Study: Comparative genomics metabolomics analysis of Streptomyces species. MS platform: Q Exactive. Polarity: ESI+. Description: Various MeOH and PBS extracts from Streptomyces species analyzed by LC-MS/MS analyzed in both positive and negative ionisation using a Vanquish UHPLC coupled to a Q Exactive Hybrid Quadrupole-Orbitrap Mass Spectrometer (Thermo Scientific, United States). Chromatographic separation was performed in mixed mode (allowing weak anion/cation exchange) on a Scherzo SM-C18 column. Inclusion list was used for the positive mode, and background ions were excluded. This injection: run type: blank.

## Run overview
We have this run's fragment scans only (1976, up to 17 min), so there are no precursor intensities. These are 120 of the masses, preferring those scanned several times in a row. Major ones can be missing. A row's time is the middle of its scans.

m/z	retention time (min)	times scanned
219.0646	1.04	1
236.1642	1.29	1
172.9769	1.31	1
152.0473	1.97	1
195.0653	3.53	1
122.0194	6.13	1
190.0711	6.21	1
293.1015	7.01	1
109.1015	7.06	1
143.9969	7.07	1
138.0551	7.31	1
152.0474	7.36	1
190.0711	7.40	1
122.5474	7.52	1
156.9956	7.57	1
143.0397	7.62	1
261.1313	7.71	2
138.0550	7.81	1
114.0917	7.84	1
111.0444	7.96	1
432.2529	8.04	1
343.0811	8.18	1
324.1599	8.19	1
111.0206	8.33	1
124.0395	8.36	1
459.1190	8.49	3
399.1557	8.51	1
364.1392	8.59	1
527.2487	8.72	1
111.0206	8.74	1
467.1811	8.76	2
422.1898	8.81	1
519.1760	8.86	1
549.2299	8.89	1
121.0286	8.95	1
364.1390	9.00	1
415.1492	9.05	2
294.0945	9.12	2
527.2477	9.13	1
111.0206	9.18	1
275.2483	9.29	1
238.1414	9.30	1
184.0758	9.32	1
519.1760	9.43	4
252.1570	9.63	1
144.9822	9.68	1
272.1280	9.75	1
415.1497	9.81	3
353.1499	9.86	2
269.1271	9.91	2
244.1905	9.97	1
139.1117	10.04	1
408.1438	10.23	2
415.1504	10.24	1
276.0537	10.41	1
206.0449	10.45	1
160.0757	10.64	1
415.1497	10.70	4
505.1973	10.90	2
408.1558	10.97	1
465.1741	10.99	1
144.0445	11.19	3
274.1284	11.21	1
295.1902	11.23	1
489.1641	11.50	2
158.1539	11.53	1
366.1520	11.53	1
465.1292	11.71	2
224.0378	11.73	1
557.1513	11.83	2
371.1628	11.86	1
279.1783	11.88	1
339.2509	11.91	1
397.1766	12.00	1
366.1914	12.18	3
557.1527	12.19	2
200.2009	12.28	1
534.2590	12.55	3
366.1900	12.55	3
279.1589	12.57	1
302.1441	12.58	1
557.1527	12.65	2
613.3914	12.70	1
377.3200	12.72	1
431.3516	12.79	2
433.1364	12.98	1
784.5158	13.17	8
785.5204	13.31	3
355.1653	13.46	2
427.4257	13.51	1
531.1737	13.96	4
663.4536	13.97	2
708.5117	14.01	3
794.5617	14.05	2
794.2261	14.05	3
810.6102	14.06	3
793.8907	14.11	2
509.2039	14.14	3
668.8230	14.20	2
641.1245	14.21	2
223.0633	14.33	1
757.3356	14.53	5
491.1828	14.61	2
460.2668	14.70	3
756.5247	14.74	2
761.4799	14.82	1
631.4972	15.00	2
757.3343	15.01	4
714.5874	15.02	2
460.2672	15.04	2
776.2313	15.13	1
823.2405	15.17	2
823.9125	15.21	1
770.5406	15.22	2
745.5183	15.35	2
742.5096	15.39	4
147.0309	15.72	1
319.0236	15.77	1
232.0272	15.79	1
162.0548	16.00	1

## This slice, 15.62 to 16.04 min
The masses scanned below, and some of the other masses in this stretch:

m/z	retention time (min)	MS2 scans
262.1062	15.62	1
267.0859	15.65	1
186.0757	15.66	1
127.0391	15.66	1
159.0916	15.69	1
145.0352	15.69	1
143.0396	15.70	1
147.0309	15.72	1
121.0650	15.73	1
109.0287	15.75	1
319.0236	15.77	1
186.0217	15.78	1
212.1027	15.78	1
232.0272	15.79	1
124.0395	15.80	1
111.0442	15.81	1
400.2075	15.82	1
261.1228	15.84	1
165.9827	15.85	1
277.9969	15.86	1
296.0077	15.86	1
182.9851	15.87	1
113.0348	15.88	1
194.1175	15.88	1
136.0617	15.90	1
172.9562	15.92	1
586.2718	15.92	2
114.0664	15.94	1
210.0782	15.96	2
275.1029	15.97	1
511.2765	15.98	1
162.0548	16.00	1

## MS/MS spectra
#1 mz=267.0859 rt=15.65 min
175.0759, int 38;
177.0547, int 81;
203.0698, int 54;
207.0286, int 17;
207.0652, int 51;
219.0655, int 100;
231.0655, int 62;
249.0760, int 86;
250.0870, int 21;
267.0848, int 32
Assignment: Ion formula C13H15O6+; adduct and structure open. Confidence 1.00.
Peaks: 175.0759 C11H11O2+ (C2H4O4 lost); 177.0547 C10H9O3+ (C3H6O3 lost); 203.0698 C12H11O3+ (CH2O2 + H2O lost); 207.0286 C10H7O5+ (C3H8O lost); 207.0652 C11H11O4+ (C2H4O2 lost); 219.0655 C12H11O4+ (CH4O2 lost); 231.0655 C13H11O4+ (2 H2O lost); 249.0760 C13H13O5+ (H2O lost); 267.0848 precursor

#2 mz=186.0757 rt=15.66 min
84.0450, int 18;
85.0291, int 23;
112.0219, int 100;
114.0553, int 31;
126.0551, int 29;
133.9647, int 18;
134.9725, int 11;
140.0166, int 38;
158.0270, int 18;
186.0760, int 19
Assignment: Ion formula C8H12NO4+; adduct and structure open. A better scan would help confirm this. Some main peaks are unassigned, so the spectrum may be mixed.

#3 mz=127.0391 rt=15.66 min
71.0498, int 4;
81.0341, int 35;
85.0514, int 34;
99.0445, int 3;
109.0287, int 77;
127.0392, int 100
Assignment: Ion formula C6H7O3+; adduct and structure open. Confidence 1.00. Class: Phenols.
Peaks: 71.0498 C4H7O+ (C2O2 lost); 81.0341 C5H5O+ (CH2O2 lost); 99.0445 C5H7O2+ (CO lost); 109.0287 C6H5O2+ (H2O lost); 127.0392 precursor

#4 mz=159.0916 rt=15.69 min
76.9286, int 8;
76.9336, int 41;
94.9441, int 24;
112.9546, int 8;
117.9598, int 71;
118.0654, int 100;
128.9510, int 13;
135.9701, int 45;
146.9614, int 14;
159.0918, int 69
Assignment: Tentative composition C10H11N2+. Some main peaks are unassigned, so the spectrum may be mixed.

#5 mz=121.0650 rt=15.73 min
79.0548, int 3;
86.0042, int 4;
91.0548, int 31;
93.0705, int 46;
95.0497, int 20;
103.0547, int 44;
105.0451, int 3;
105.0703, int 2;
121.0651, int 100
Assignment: Ion formula C8H9O+; adduct and structure open. Confidence 1.00.
Peaks: 79.0548 C6H7+ (C2H2O lost); 91.0548 C7H7+ (CH2O lost); 93.0705 C7H9+ (CO lost); 95.0497 C6H7O+ (C2H2 lost); 103.0547 C8H7+ (H2O lost); 121.0651 precursor

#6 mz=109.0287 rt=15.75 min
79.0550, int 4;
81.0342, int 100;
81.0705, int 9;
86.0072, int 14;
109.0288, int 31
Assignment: Ion formula C6H5O2+; adduct and structure open. Confidence 1.00.
Peaks: 81.0342 C5H5O+ (CO lost); 109.0288 precursor
Chance of each structure: 0.23 1,4-benzoquinone, O=C1C=CC(=O)C=C1 as [M+H]+; 0.15 1,2-Benzoquinone, O=C1C=CC=CC1=O as [M+H]+; 0.14 5-Hydroxymethyl-2-furancarboxaldehyde, O=Cc1ccc(CO)o1 as [M+H-H2O]+; 0.04 Pyrogallol, Oc1cccc(O)c1O as [M+H-H2O]+; 0.03 Hydroxyquinol, Oc1ccc(O)c(O)c1 as [M+H-H2O]+; 0.41 not listed

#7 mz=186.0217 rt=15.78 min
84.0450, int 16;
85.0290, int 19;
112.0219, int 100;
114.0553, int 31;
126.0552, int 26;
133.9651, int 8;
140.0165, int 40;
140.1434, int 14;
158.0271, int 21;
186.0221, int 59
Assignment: Ion formula C7H8NO3S+; adduct and structure open. Confidence 1.00. Class: Carboxylic acids and derivatives.
Peaks: 84.0450 C4H6NO+ (C3H2O2S lost); 85.0290 C4H5O2+ (C3H3NOS lost); 112.0219 C5H6NS+ (C2H2O3 lost); 114.0553 C5H8NO2+ (C2OS lost); 126.0552 C6H8NO2+ (COS lost); 140.0165 C6H6NOS+ (CH2O2 lost); 158.0271 C6H8NO2S+ (CO lost); 186.0221 precursor

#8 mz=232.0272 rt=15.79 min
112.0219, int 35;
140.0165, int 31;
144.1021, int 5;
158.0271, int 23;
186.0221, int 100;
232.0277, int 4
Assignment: Likely formula C8H9NO5S ([M+H]+, ion C8H10NO5S+). Confidence 0.98. Class: Carboxylic acids and derivatives.
Peaks: 112.0219 C5H6NS+ (C3H4O5 lost); 140.0165 C6H6NOS+ (C2H4O4 lost); 158.0271 C6H8NO2S+ (C2H2O3 lost); 186.0221 C7H8NO3S+ (CH2O2 lost); 232.0277 precursor
Chance of each structure for C8H9NO5S [M+H]+: 0.21 O=C(O)C1CSC2(C(=O)O)CCC(=O)N12; 0.79 not listed

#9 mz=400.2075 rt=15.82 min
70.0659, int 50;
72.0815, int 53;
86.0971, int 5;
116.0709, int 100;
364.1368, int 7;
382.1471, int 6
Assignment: Likely formula C18H29N3O7 ([M+H]+, ion C18H30N3O7+). Confidence 0.91. Class: Carboxylic acids and derivatives.
Peaks: 70.0659 C4H8N+; 72.0815 C4H10N+; 86.0971 C5H12N+; 116.0709 C5H10NO2+

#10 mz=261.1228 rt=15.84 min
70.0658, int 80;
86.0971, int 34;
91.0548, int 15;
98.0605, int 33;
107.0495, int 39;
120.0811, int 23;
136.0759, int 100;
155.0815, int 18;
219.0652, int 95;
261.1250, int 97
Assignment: [M+H]+ of C14H16N2O3: cyclo(tyrosyl-prolyl), O=C1NC(Cc2ccc(O)cc2)C(=O)N2CCCC12, or an isomer much like it. Confidence 0.91. Class: Carboxylic acids and derivatives.
Peaks: 70.0658 C4H8N+ (C10H9NO3 lost); 86.0971 C5H12N+ (C9H5NO3 lost); 91.0548 C7H7+ (C7H10N2O3 lost); 98.0605 C5H8NO+ (C9H9NO2 lost); 107.0495 C7H7O+ (C7H10N2O2 lost); 120.0811 C8H10N+ (C6H7NO3 lost); 136.0759 C8H10NO+ (C6H7NO2 lost); 155.0815 C7H11N2O2+ (C7H6O lost); 261.1250 precursor
Chance of each structure for C14H16N2O3 [M+H]+: 0.18 cyclo(tyrosyl-prolyl), O=C1NC(Cc2ccc(O)cc2)C(=O)N2CCCC12; 0.82 not listed

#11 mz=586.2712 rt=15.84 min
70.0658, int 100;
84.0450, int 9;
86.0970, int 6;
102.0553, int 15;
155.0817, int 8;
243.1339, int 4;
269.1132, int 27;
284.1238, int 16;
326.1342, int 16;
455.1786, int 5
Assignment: Likely formula C25H39N5O11 ([M+H]+, ion C25H40N5O11+). Confidence 0.97. Class: Carboxylic acids and derivatives.
Peaks: 70.0658 C4H8N+; 84.0450 C4H6NO+; 86.0970 C5H12N+; 102.0553 C4H8NO2+; 155.0817 C7H11N2O2+; 243.1339 C11H19N2O4+; 269.1132 C12H17N2O5+; 455.1786 C19H27N4O9+ (C6H13NO2 lost)

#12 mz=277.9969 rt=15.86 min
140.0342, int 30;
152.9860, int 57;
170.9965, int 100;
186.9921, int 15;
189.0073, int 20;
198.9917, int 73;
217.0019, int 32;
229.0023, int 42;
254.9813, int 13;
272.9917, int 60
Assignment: Likely calcium adduct ion: CaC10H8NO6+. Confidence 0.84.

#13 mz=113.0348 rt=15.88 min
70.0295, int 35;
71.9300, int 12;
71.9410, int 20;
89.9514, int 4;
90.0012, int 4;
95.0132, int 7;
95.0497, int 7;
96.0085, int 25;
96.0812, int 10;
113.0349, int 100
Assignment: Likely formula C4H4N2O2 ([M+H]+, ion C4H5N2O2+).

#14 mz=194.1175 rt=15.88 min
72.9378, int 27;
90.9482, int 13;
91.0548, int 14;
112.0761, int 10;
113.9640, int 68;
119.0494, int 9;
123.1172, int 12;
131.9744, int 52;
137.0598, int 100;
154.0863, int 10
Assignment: Ion formula C11H16NO2+; adduct and structure open. Some main peaks are unassigned, so the spectrum may be mixed.

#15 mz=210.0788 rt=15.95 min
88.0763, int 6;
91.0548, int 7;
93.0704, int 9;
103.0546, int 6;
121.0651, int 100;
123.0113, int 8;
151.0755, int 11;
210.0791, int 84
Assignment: Tentative composition C7H16NO4S+. A better scan would help confirm this. Some main peaks are unassigned, so the spectrum may be mixed.

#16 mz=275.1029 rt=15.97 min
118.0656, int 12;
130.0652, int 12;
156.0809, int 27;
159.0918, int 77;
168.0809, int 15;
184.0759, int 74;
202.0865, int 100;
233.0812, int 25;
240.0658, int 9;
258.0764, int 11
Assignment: Level 4: C14H14N2O4 | [M+H]+.
Peaks: 118.0656 C8H8N+ (C6H7NO4 lost); 130.0652 C9H8N+ (C5H7NO4 lost); 156.0809 C11H10N+ (C3H5NO4 lost); 159.0918 C10H11N2+ (C4H4O4 lost); 168.0809 C12H10N+ (C2H5NO4 lost); 184.0759 C12H10NO+ (C2H5NO3 lost); 202.0865 C12H12NO2+ (C2H3NO2 lost); 233.0812 C13H13O4+ (CH2N2 lost); 240.0658 C14H10NO3+ (H2O + NH3 lost); 258.0764 C14H12NO4+ (NH3 lost)

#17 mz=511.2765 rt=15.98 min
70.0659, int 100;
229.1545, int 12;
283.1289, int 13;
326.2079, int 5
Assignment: Likely formula C24H38N4O8 ([M+H]+, ion C24H39N4O8+). Confidence 0.92.
Peaks: 70.0659 C4H8N+; 229.1545 C11H21N2O3+; 283.1289 C13H19N2O5+; 326.2079 C16H28N3O4+ (C8H11NO4 lost)

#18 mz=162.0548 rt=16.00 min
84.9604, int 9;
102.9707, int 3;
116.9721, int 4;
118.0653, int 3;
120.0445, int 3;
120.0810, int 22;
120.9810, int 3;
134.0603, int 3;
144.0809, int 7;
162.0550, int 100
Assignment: Ion formula C9H8NO2+; adduct and structure open.

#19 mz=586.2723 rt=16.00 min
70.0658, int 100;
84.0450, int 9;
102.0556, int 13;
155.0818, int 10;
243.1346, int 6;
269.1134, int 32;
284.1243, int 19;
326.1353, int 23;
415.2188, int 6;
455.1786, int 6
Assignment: Likely formula C25H39N5O11 ([M+H]+, ion C25H40N5O11+). Confidence 0.97. Class: Carboxylic acids and derivatives.
Peaks: 70.0658 C4H8N+; 84.0450 C4H6NO+; 102.0556 C4H8NO2+; 155.0818 C7H11N2O2+; 243.1346 C11H19N2O4+; 269.1134 C12H17N2O5+; 284.1243 C12H18N3O5+; 326.1353 C14H20N3O6+; 455.1786 C19H27N4O9+ (C6H13NO2 lost)

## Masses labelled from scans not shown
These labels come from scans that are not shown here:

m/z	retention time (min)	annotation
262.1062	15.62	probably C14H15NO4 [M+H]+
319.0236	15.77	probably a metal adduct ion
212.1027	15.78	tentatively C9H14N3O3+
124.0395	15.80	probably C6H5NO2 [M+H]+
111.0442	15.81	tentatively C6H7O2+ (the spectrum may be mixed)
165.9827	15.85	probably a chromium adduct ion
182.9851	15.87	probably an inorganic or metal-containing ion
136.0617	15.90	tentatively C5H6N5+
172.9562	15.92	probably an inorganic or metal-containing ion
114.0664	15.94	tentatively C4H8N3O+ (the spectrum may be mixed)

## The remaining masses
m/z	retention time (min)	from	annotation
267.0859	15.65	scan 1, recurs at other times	C13H15O6+ (perhaps background, or a peak's tail)
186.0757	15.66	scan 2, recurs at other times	probably C8H12NO4+ (the spectrum may be mixed) (perhaps background, or a peak's tail)
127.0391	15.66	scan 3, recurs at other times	C6H7O3+ (perhaps background, or a peak's tail)
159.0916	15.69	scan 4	tentatively C10H11N2+ (the spectrum may be mixed)
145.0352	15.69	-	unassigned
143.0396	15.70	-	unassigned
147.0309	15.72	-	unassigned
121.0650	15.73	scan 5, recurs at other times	C8H9O+ (perhaps background, or a peak's tail)
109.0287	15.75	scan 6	C6H5O2+
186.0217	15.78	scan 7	C7H8NO3S+
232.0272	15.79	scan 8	probably C8H9NO5S [M+H]+
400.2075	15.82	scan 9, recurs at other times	probably C18H29N3O7 [M+H]+ (perhaps background, or a peak's tail)
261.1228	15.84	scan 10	cyclo(tyrosyl-prolyl) or an isomer, C14H16N2O3 [M+H]+
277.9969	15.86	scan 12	probably a calcium adduct ion
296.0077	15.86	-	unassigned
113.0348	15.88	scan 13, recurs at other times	probably C4H4N2O2 [M+H]+ (perhaps background, or a peak's tail)
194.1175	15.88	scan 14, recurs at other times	probably C11H16NO2+ (the spectrum may be mixed) (perhaps background, or a peak's tail)
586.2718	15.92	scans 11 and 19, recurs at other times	probably C25H39N5O11 [M+H]+ (perhaps background, or a peak's tail)
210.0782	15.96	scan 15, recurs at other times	tentatively C7H16NO4S+ (the spectrum may be mixed) (perhaps background, or a peak's tail)
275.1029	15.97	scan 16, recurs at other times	probably C14H14N2O4 [M+H]+ (perhaps background, or a peak's tail)
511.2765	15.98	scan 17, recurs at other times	probably C24H38N4O8 [M+H]+ (perhaps background, or a peak's tail)
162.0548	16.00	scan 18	probably C9H8NO2+